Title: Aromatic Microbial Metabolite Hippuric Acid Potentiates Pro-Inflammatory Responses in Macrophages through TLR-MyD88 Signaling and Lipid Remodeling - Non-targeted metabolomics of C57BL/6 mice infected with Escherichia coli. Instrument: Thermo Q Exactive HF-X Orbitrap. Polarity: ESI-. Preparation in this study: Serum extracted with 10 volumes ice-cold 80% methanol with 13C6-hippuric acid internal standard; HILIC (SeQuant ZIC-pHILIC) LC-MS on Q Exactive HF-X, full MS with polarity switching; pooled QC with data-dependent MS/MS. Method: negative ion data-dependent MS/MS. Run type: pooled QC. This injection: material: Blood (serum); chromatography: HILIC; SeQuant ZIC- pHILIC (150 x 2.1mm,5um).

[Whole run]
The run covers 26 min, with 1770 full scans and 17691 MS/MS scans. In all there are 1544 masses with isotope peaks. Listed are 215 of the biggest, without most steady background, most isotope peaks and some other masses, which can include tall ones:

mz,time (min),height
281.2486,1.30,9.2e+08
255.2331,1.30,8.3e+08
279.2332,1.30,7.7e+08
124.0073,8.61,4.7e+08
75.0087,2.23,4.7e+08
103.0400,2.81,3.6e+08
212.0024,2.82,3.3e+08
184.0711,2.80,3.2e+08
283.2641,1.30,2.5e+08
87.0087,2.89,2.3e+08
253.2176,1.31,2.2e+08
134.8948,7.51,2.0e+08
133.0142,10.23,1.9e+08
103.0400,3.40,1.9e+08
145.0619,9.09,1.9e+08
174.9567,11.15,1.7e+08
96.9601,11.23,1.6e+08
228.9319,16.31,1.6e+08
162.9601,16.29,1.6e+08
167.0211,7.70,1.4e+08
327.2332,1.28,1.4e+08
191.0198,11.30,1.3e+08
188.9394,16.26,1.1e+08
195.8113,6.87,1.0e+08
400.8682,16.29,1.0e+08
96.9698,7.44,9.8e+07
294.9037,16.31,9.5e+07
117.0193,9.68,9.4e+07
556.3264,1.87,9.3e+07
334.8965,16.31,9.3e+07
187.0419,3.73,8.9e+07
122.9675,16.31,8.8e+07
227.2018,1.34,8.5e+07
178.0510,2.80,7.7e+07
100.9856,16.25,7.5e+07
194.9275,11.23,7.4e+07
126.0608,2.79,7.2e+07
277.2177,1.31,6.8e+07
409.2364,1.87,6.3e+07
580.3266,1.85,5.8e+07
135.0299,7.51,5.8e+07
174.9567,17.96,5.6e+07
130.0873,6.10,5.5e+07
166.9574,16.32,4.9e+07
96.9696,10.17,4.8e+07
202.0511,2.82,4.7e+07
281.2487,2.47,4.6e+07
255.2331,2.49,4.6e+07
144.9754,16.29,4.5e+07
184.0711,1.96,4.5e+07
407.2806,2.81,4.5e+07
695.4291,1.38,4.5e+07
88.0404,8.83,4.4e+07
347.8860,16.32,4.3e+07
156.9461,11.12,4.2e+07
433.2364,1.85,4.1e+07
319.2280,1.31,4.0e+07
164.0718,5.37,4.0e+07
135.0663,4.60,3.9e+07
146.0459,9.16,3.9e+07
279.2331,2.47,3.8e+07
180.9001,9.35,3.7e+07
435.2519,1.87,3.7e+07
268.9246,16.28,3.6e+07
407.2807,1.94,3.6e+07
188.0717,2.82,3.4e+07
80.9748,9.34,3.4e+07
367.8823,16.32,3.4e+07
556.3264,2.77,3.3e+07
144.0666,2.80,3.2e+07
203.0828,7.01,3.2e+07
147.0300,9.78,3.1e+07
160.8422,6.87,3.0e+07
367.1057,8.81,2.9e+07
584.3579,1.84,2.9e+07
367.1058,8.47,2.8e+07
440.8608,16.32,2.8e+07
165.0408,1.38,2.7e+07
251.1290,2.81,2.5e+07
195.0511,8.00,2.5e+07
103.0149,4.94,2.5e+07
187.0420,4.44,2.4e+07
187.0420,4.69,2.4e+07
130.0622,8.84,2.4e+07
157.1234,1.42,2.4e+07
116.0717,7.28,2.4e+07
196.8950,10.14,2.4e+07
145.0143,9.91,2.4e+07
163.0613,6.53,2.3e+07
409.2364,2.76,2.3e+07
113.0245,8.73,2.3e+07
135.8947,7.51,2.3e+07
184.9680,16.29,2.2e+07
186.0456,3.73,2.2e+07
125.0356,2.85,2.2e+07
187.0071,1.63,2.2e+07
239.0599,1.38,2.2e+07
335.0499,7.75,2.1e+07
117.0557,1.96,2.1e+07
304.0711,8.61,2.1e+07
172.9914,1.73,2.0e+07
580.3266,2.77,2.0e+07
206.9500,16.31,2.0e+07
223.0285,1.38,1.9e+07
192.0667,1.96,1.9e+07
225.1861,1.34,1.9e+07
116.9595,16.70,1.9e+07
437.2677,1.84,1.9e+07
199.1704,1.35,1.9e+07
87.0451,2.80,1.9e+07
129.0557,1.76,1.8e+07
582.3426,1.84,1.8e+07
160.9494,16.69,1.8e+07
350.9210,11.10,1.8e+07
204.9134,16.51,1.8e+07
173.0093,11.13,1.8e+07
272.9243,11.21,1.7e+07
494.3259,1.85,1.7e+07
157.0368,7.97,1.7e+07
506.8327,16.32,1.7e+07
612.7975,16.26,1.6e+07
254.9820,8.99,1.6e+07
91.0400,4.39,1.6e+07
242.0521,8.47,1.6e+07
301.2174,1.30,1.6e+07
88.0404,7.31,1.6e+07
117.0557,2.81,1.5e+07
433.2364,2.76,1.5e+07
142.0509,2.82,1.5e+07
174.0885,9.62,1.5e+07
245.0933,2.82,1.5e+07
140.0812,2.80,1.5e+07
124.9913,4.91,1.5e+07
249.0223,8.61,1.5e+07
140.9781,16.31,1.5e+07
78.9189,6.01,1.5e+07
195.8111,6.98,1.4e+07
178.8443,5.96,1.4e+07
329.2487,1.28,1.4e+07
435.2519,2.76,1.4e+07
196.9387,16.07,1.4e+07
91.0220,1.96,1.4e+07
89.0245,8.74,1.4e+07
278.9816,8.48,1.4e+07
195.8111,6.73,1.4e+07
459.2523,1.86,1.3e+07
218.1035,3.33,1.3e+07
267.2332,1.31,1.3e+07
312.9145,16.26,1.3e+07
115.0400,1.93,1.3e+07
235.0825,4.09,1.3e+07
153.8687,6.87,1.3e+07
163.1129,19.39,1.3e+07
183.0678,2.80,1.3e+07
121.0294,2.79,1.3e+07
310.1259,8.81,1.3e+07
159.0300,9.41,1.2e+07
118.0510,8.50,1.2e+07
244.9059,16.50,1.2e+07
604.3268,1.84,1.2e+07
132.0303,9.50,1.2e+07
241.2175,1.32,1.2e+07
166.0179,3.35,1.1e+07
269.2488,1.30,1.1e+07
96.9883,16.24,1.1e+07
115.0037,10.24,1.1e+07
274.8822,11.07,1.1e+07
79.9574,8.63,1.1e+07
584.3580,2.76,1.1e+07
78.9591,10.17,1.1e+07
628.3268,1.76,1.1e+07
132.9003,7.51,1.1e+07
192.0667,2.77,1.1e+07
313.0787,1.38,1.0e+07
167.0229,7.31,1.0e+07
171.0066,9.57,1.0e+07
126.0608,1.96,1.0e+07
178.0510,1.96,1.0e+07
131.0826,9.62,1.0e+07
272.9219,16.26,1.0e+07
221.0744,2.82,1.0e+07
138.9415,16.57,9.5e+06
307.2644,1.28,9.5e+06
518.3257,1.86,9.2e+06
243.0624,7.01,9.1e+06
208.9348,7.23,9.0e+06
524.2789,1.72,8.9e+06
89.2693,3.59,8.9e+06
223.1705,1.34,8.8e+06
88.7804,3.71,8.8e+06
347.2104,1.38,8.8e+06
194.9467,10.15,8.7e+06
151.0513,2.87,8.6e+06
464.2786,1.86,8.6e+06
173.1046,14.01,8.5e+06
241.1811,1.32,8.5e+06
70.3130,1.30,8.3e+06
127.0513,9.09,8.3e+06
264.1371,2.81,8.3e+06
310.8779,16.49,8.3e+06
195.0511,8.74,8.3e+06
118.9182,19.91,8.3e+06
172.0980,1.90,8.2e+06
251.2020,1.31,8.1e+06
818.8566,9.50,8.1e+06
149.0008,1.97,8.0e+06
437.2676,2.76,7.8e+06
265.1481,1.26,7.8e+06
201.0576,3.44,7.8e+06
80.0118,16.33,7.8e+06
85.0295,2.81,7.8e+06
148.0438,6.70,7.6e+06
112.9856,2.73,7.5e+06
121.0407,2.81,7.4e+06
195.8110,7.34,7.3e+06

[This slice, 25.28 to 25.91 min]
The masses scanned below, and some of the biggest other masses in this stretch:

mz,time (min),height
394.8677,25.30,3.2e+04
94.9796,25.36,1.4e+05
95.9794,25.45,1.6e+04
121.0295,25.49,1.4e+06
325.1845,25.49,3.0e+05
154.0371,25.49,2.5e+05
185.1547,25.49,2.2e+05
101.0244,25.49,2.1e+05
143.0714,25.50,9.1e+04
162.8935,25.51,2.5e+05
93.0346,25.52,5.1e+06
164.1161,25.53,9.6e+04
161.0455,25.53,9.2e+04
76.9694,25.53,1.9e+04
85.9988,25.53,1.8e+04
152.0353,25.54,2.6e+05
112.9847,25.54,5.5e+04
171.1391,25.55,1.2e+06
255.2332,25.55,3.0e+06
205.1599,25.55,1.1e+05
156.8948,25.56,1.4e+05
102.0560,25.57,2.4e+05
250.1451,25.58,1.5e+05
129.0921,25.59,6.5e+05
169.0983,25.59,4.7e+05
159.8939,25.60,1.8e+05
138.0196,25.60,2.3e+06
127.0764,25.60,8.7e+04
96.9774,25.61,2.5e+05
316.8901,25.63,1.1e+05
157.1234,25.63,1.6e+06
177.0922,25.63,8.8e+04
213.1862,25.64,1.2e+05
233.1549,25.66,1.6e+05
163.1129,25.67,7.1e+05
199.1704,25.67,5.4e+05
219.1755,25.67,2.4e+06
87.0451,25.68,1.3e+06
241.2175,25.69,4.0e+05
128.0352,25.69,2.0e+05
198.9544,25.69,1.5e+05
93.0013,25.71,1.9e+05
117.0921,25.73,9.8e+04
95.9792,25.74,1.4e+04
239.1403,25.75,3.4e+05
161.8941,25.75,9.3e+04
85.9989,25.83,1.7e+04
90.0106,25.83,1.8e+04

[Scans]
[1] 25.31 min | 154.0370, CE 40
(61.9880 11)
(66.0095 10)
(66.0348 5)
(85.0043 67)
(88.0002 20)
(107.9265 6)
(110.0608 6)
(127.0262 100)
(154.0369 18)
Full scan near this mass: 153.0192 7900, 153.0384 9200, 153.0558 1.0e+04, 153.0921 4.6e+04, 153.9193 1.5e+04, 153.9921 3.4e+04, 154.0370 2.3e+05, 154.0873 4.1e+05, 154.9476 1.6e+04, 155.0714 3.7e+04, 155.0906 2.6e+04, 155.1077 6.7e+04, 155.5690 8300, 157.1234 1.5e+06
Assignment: Neutral losses: HCN to 127.0262. Formula: undetermined. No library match. The spectrum may be mixed.

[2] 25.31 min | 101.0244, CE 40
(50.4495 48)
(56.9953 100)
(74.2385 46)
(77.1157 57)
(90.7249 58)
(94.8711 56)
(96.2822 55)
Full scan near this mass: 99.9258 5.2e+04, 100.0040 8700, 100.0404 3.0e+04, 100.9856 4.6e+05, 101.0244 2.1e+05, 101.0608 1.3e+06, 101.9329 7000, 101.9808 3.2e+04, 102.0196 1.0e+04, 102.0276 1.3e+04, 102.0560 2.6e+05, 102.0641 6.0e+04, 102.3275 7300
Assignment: Best ion formula, uncertain: C4H5O3-. A better scan would help confirm this. The spectrum may be mixed.

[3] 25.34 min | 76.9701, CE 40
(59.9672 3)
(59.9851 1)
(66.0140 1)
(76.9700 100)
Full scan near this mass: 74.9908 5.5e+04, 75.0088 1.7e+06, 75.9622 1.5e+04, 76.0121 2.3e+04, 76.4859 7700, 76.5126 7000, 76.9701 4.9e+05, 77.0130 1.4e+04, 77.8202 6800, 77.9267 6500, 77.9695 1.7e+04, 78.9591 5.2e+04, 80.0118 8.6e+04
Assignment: Likely inorganic or metal-containing ion.

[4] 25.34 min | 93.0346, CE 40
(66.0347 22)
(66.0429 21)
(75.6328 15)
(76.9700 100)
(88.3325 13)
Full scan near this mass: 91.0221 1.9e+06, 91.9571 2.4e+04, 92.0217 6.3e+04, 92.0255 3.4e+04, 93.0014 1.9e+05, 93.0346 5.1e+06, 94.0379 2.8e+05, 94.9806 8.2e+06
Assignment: Best ion formula, uncertain: C6H5O-. Some main peaks are unassigned, so the spectrum may be mixed.

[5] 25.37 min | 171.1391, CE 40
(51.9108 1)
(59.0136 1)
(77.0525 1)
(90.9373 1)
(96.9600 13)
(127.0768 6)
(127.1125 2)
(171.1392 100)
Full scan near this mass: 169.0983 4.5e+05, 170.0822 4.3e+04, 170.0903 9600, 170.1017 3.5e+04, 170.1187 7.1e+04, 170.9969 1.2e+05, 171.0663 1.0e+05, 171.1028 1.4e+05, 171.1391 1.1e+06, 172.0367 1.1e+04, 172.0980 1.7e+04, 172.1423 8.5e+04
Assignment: Ion C10H19O2-, likely [M-H]- of C10H20O2; structure open.

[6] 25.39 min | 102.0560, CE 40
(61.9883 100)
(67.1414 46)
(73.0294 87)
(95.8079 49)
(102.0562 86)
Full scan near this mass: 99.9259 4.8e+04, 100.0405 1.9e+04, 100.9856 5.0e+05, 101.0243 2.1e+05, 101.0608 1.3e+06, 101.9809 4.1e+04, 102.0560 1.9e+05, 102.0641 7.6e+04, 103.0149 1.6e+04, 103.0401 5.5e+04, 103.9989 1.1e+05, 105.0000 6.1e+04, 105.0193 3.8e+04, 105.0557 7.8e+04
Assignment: Ion formula C4H8NO2-; adduct and structure open.

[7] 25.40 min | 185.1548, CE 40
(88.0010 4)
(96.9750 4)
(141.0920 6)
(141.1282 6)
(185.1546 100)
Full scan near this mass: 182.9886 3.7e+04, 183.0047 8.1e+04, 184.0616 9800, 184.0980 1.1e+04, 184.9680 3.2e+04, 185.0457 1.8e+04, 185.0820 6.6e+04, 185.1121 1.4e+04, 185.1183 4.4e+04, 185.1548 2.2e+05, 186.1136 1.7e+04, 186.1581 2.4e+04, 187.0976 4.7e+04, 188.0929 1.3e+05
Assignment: Ion C11H21O2-, likely [M-H]- of C11H22O2; structure open. Likely class: Fatty Acyls.
Assigned peaks:
141.0920 = C8H13O2- (loss of C3H8)
141.1282 = C9H17O- (loss of C2H4O)
185.1546 = precursor

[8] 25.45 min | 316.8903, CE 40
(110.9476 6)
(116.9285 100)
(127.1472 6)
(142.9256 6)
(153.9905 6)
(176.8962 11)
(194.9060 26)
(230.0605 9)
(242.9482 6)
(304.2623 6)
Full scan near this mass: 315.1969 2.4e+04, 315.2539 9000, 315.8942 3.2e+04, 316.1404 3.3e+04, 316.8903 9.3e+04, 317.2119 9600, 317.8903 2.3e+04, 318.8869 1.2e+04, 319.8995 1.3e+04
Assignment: Likely inorganic or metal-containing ion.

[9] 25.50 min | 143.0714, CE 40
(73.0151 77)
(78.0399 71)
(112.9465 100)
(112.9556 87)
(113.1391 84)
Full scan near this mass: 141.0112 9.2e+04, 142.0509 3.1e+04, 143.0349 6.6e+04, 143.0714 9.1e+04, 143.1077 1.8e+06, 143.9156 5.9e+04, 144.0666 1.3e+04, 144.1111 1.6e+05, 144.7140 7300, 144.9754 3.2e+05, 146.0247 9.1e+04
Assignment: Best ion formula, uncertain: C7H11O3-. The spectrum may be mixed.

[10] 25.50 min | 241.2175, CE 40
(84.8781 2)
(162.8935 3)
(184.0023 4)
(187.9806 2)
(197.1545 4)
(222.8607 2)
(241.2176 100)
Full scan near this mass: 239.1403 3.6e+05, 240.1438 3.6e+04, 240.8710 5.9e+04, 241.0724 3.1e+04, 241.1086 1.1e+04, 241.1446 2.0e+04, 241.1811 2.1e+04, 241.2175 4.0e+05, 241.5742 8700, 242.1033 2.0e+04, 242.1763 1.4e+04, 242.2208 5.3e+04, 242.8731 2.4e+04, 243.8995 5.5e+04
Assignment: Ion C15H29O2-, likely [M-H]- of C15H30O2; structure open.

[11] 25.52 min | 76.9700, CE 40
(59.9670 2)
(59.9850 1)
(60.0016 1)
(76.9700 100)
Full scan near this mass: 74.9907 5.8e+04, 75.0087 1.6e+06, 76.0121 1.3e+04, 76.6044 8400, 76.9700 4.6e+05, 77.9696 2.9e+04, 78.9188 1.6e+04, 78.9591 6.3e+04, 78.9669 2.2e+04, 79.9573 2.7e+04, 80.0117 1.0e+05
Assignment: Likely inorganic or metal-containing ion. A better scan would help confirm this.

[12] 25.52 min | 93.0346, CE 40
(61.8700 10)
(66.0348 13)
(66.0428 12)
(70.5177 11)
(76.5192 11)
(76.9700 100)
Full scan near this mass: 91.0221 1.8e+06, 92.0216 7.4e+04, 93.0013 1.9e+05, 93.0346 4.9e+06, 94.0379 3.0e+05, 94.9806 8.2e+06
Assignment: Best ion formula, uncertain: C6H5O-. Some main peaks are unassigned, so the spectrum may be mixed.

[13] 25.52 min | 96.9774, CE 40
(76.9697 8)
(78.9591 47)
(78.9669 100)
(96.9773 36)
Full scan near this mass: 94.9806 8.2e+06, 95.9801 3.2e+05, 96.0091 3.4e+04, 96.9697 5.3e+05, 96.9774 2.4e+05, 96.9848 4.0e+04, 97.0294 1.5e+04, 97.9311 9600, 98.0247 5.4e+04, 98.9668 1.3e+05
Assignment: Likely inorganic or metal-containing ion. The spectrum may be mixed.

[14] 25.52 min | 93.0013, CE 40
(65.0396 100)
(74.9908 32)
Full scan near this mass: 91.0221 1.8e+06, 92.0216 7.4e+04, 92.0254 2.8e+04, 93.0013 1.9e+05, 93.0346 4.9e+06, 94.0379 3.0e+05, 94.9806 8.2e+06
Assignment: Best ion formula, uncertain: C2H5O2S-. This ion alone may not settle the call. The spectrum may be mixed.

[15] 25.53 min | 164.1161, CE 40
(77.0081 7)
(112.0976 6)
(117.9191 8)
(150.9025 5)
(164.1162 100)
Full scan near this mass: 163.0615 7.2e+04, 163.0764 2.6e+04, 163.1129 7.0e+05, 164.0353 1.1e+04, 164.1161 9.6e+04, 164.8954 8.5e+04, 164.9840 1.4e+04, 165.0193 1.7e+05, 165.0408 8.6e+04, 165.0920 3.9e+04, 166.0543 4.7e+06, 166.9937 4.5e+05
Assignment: Best ion formula, uncertain: C11H15O-. What was isolated is the M+1 isotope of that ion.

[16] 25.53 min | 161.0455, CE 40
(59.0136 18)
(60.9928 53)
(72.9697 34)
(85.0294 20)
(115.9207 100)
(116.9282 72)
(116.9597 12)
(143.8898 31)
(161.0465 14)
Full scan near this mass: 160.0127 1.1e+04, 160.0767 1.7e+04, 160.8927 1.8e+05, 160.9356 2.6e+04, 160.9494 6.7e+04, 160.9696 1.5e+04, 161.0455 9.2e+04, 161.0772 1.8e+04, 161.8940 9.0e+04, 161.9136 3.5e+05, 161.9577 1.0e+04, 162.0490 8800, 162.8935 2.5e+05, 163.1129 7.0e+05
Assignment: Best ion formula, uncertain: C6H9O5-. The spectrum may be mixed.

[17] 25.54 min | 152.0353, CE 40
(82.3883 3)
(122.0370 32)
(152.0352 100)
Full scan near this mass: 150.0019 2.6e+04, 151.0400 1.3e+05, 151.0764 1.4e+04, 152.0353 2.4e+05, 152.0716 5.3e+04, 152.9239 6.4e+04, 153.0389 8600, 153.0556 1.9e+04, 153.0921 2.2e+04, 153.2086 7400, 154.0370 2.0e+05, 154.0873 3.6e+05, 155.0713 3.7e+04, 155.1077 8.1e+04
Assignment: Ion formula C7H6NO3-; adduct and structure open. A better scan would help confirm this.

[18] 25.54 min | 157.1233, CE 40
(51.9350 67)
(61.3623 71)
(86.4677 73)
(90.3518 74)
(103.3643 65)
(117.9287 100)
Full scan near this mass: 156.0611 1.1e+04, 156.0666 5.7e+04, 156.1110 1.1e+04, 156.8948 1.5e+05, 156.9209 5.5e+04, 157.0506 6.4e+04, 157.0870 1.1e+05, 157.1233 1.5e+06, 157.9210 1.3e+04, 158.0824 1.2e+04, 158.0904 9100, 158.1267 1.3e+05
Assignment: Best ion formula, uncertain: C9H17O2-. A better scan would help confirm this. Some main peaks are unassigned, so the spectrum may be mixed.

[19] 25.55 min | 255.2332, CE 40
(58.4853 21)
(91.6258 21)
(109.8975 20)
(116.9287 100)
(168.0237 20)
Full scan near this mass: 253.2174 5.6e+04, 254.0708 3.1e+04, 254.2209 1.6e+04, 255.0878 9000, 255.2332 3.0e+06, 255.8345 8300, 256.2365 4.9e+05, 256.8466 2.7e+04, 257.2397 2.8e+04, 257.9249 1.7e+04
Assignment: Best ion formula, uncertain: C16H31O2-. Some main peaks are unassigned, so the spectrum may be mixed.

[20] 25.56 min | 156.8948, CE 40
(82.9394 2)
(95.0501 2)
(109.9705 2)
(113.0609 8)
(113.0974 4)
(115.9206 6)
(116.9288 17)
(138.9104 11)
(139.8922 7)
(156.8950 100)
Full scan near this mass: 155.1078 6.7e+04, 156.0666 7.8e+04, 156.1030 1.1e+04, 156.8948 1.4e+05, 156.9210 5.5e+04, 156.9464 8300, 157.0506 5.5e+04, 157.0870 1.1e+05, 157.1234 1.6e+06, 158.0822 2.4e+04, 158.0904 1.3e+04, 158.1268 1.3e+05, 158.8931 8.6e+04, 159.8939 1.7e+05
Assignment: Likely inorganic or metal-containing ion. The spectrum may be mixed.

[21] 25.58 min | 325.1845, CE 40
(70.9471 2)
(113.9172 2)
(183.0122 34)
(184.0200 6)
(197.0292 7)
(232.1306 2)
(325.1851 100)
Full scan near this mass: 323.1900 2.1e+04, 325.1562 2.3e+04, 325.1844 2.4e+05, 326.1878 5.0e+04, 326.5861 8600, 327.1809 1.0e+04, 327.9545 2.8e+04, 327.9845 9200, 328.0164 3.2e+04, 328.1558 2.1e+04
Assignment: [M-H]- of C18H30O3S; a weak lead is 4-dodecan-6-ylbenzenesulfonic acid, CCCCCCC(CCCCC)c1ccc(S(=O)(=O)O)cc1 or something close to it.
Assigned peaks:
183.0122 = C8H7O3S-
184.0200 = C8H8O3S-•
325.1851 = precursor

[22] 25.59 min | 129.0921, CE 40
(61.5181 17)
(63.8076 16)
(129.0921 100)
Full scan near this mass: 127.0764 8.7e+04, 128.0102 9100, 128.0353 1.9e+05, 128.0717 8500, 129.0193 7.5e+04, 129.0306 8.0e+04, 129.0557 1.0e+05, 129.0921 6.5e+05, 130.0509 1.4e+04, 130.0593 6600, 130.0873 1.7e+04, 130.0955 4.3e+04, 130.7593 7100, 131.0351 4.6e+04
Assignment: Best ion formula, uncertain: C7H13O2-. A better scan would help confirm this.

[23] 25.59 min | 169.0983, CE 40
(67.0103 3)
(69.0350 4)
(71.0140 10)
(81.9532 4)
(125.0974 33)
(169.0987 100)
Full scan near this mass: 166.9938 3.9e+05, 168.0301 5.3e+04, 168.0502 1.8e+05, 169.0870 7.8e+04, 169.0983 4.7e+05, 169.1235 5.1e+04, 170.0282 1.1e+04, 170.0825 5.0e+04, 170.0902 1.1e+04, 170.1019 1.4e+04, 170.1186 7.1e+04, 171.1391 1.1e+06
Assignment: Ion formula C8H13N2O2-; adduct and structure open. A better scan would help confirm this.

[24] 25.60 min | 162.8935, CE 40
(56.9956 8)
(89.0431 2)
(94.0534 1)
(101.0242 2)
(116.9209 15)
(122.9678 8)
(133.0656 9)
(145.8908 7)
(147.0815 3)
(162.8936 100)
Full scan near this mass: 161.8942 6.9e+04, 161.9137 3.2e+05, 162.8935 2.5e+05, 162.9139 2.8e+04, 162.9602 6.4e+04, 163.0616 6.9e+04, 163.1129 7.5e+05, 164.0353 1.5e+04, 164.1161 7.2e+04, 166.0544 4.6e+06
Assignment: Formula: undetermined. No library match. The spectrum may be mixed.

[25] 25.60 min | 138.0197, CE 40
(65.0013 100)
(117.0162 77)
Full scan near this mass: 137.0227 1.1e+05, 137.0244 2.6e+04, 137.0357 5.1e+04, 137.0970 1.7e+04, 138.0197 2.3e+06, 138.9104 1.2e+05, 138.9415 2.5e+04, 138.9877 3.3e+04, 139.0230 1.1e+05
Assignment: Best ion formula, uncertain: C6H4NO3-.

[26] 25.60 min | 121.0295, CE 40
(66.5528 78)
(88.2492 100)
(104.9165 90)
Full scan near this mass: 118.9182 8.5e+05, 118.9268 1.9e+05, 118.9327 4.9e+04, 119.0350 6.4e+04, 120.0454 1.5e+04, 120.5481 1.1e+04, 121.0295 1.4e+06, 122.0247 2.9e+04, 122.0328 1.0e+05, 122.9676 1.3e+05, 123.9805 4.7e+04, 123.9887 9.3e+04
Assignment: Ion formula C7H5O2-; adduct and structure open. Possibly formed in the source. Some main peaks are unassigned, so the spectrum may be mixed.

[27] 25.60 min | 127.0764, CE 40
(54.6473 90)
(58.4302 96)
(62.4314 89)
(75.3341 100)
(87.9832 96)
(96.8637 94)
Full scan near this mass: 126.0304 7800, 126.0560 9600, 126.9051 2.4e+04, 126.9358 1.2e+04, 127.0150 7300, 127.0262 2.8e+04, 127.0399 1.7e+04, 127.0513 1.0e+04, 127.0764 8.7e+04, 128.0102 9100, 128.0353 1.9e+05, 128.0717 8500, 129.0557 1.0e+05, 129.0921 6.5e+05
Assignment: Best ion formula, uncertain: C7H11O2-. Possibly formed in the source. Some main peaks are unassigned, so the spectrum may be mixed. The spectrum may be mixed.

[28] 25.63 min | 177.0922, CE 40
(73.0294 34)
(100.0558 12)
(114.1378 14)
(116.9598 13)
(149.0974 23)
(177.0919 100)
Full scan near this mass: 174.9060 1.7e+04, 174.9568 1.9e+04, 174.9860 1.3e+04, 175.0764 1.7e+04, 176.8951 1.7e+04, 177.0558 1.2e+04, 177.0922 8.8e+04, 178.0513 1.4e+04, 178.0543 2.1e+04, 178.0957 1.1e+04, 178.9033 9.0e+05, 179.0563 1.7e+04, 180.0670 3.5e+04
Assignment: Ion C11H13O2-, likely [M-H]- of C11H14O2; structure open.
Assigned peaks:
73.0294 = C3H5O2-
149.0974 = C10H13O- (loss of CO)
177.0919 = precursor

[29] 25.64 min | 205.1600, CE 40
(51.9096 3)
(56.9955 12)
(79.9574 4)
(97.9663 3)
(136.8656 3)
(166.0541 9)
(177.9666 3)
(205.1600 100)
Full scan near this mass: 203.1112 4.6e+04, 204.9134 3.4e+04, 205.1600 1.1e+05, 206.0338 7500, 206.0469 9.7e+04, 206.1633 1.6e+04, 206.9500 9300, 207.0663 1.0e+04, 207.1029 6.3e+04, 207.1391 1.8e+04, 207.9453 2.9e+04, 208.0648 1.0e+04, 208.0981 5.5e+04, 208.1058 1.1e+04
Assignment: Ion formula C14H21O-; adduct and structure open. A better scan would help confirm this.

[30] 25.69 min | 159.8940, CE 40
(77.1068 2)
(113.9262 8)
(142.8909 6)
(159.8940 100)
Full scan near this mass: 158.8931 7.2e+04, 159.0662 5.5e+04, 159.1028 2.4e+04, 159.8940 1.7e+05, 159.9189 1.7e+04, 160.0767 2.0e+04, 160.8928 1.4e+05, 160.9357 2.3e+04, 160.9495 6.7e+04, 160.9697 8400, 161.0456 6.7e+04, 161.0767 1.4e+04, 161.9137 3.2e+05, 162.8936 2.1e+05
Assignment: Likely inorganic or metal-containing ion. A better scan would help confirm this.

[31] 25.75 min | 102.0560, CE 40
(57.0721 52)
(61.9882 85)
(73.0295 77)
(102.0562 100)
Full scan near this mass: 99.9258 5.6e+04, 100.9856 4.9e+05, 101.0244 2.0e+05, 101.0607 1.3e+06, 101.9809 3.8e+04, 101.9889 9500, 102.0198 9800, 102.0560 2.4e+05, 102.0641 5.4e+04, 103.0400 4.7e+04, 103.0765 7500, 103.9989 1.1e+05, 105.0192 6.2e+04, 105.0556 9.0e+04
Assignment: Ion formula C4H8NO2-; adduct and structure open.

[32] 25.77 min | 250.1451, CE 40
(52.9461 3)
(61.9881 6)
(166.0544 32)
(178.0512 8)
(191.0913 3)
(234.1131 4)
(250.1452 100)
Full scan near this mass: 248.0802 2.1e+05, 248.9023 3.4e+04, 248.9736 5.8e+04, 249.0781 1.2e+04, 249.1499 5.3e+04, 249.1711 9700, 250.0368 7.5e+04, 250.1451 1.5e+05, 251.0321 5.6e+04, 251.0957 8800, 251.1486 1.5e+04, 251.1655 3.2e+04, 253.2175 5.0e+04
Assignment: Best ion formula, uncertain: C14H20NO3-.

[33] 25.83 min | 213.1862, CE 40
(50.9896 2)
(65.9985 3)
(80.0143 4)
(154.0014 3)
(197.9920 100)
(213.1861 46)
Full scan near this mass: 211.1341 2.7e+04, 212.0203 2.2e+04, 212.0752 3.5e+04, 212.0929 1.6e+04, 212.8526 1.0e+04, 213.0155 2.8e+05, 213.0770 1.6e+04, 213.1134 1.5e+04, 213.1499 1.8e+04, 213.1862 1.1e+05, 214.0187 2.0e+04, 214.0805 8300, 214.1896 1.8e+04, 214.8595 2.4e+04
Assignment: Best ion formula, uncertain: C13H25O2-. The spectrum may be mixed.

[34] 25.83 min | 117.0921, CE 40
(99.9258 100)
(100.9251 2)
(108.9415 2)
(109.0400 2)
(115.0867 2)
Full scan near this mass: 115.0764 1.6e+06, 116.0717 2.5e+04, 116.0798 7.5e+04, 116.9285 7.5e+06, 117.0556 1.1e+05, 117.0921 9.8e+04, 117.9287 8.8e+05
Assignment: Best ion formula, uncertain: C6H13O2-. The spectrum may be mixed.

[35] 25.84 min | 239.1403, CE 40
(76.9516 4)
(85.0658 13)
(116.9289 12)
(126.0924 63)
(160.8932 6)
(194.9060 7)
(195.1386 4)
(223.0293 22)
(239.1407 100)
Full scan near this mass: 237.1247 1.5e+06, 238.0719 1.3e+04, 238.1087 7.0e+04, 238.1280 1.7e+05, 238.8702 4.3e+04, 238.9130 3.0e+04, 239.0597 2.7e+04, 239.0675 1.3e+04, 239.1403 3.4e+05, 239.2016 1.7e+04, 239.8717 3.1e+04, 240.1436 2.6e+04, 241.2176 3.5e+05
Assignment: Best ion formula, uncertain: C12H19N2O3-.
Assigned peaks:
85.0658 = C5H9O-
126.0924 = C7H12NO-
239.1407 = precursor

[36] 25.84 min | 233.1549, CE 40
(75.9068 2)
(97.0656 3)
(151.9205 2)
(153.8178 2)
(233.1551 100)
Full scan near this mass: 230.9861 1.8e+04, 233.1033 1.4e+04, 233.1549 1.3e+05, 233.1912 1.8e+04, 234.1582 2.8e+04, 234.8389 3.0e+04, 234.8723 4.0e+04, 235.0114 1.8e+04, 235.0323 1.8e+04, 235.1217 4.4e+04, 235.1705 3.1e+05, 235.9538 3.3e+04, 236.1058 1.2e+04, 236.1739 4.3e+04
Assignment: Ion formula C15H21O2-; adduct and structure open.

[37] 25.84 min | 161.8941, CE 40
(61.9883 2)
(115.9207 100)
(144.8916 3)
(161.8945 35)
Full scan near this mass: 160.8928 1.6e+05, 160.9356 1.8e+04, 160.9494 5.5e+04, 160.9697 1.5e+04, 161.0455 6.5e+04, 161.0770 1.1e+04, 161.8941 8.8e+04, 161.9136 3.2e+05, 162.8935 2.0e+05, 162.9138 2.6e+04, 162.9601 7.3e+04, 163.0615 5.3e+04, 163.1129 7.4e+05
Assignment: Likely inorganic or metal-containing ion. The spectrum may be mixed.

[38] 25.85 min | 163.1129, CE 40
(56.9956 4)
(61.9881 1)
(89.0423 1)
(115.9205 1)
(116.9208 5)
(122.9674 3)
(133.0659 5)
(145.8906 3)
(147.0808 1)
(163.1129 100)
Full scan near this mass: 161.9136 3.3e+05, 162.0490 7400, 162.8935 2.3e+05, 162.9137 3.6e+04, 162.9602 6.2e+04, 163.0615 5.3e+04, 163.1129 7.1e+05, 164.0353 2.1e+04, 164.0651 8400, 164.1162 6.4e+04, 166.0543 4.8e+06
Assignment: Ion formula C11H15O-; adduct and structure open.

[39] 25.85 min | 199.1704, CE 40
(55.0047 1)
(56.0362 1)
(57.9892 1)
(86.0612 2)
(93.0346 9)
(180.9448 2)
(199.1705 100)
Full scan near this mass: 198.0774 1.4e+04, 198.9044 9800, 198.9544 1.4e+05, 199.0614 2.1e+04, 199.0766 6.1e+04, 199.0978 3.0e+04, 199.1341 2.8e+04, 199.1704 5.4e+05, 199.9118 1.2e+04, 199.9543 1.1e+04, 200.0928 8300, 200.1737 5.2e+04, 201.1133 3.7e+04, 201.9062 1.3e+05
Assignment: Ion C12H23O2-, likely [M-H]- of C12H24O2; structure open.

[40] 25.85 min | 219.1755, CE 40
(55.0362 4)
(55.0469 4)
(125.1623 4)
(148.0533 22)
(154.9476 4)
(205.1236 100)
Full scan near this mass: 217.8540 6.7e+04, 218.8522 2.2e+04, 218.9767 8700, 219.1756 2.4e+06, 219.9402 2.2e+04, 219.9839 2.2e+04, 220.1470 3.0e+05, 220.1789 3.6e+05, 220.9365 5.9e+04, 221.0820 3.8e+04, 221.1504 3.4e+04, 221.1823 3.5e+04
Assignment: Best ion formula, uncertain: C15H23O-. Some main peaks are unassigned, so the spectrum may be mixed.

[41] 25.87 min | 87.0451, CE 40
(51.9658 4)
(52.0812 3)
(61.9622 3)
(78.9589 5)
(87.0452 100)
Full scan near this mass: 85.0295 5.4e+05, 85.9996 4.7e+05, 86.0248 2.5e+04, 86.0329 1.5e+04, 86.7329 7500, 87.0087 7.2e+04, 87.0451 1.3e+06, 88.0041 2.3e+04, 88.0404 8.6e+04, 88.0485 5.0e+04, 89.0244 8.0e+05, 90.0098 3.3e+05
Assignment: Best ion formula, uncertain: C4H7O2-.

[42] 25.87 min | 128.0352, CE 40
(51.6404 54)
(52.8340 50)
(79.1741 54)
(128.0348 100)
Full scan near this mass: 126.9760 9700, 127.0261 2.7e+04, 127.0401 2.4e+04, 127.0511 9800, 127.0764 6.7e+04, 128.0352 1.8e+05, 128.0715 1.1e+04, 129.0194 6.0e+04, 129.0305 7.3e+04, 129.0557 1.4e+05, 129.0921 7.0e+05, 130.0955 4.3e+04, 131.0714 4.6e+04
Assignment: Best ion formula, uncertain: C5H6NO3-. Possibly formed in the source. Some main peaks are unassigned, so the spectrum may be mixed.

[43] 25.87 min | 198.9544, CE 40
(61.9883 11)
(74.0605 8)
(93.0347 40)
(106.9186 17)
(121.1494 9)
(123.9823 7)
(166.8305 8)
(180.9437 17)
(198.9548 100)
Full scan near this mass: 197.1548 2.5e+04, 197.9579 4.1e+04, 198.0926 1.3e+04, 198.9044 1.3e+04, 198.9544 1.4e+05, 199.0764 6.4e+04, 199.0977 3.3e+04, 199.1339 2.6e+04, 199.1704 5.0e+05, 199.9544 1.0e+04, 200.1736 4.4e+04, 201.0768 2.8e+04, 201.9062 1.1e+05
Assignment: Neutral losses: H2O to 180.9437. Formula: undetermined. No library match. The spectrum may be mixed.

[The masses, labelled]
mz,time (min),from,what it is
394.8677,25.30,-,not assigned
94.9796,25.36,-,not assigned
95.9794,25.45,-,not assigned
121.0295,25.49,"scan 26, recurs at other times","probably C7H5O2- (the spectrum may be mixed) (perhaps background, or a peak's tail)"
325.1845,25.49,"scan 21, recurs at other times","tentatively 4-dodecan-6-ylbenzenesulfonic acid or an isomer, C18H30O3S [M-H]-, usually a lab contaminant (perhaps background, or a peak's tail)"
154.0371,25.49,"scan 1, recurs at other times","not assigned (perhaps background, or a peak's tail)"
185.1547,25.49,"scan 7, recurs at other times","probably C11H22O2 [M-H]- (perhaps background, or a peak's tail)"
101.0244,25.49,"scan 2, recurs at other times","tentatively C4H5O3- (the spectrum may be mixed) (perhaps background, or a peak's tail)"
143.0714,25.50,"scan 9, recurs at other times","tentatively C7H11O3- (the spectrum may be mixed) (perhaps background, or a peak's tail)"
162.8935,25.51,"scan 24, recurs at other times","not assigned (perhaps background, or a peak's tail)"
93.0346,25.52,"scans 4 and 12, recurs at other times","tentatively C6H5O- (the spectrum may be mixed) (perhaps background, or a peak's tail)"
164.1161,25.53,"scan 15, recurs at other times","perhaps an isotope peak of C11H15O- (perhaps background, or a peak's tail)"
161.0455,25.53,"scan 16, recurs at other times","tentatively C6H9O5- (the spectrum may be mixed) (perhaps background, or a peak's tail)"
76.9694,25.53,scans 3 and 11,probably an inorganic or metal-containing ion
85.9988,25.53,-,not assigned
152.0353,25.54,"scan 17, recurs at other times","probably C7H6NO3- (perhaps background, or a peak's tail)"
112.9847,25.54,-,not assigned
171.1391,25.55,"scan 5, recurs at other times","probably C10H20O2 [M-H]- (perhaps background, or a peak's tail)"
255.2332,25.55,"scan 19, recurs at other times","tentatively C16H31O2- (the spectrum may be mixed) (perhaps background, or a peak's tail)"
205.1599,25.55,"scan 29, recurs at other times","probably C14H21O- (perhaps background, or a peak's tail)"
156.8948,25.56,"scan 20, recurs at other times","probably an inorganic or metal-containing ion (perhaps background, or a peak's tail)"
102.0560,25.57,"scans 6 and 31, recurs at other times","probably C4H8NO2- (perhaps background, or a peak's tail)"
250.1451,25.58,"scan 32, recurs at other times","tentatively C14H20NO3- (perhaps background, or a peak's tail)"
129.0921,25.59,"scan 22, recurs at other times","tentatively C7H13O2- (perhaps background, or a peak's tail)"
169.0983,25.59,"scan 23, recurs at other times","probably C8H13N2O2- (perhaps background, or a peak's tail)"
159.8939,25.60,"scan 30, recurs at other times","probably an inorganic or metal-containing ion (perhaps background, or a peak's tail)"
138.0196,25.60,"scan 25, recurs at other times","tentatively C6H4NO3- (perhaps background, or a peak's tail)"
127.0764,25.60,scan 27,tentatively C7H11O2- (the spectrum may be mixed)
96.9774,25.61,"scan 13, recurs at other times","probably an inorganic or metal-containing ion (perhaps background, or a peak's tail)"
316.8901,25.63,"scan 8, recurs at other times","probably an inorganic or metal-containing ion (perhaps background, or a peak's tail)"
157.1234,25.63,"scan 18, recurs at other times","tentatively C9H17O2- (the spectrum may be mixed) (perhaps background, or a peak's tail)"
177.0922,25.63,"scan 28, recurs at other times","probably C11H14O2 [M-H]- (perhaps background, or a peak's tail)"
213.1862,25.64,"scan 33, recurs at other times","tentatively C13H25O2- (the spectrum may be mixed) (perhaps background, or a peak's tail)"
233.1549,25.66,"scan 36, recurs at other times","probably C15H21O2- (perhaps background, or a peak's tail)"
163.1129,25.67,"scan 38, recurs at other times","probably C11H15O- (perhaps background, or a peak's tail)"
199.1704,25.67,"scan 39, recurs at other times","probably C12H24O2 [M-H]- (perhaps background, or a peak's tail)"
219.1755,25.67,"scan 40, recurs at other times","tentatively C15H23O- (the spectrum may be mixed) (perhaps background, or a peak's tail)"
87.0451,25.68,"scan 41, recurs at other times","tentatively C4H7O2- (perhaps background, or a peak's tail)"
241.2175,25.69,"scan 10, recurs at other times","probably C15H30O2 [M-H]- (perhaps background, or a peak's tail)"
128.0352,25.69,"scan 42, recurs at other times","tentatively C5H6NO3- (the spectrum may be mixed) (perhaps background, or a peak's tail)"
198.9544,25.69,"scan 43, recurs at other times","not assigned (perhaps background, or a peak's tail)"
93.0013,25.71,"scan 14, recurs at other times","tentatively C2H5O2S- (the spectrum may be mixed) (perhaps background, or a peak's tail)"
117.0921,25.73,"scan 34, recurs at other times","tentatively C6H13O2- (the spectrum may be mixed) (perhaps background, or a peak's tail)"
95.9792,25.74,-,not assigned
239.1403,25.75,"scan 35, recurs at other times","tentatively C12H19N2O3- (perhaps background, or a peak's tail)"
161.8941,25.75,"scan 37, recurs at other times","probably an inorganic or metal-containing ion (perhaps background, or a peak's tail)"
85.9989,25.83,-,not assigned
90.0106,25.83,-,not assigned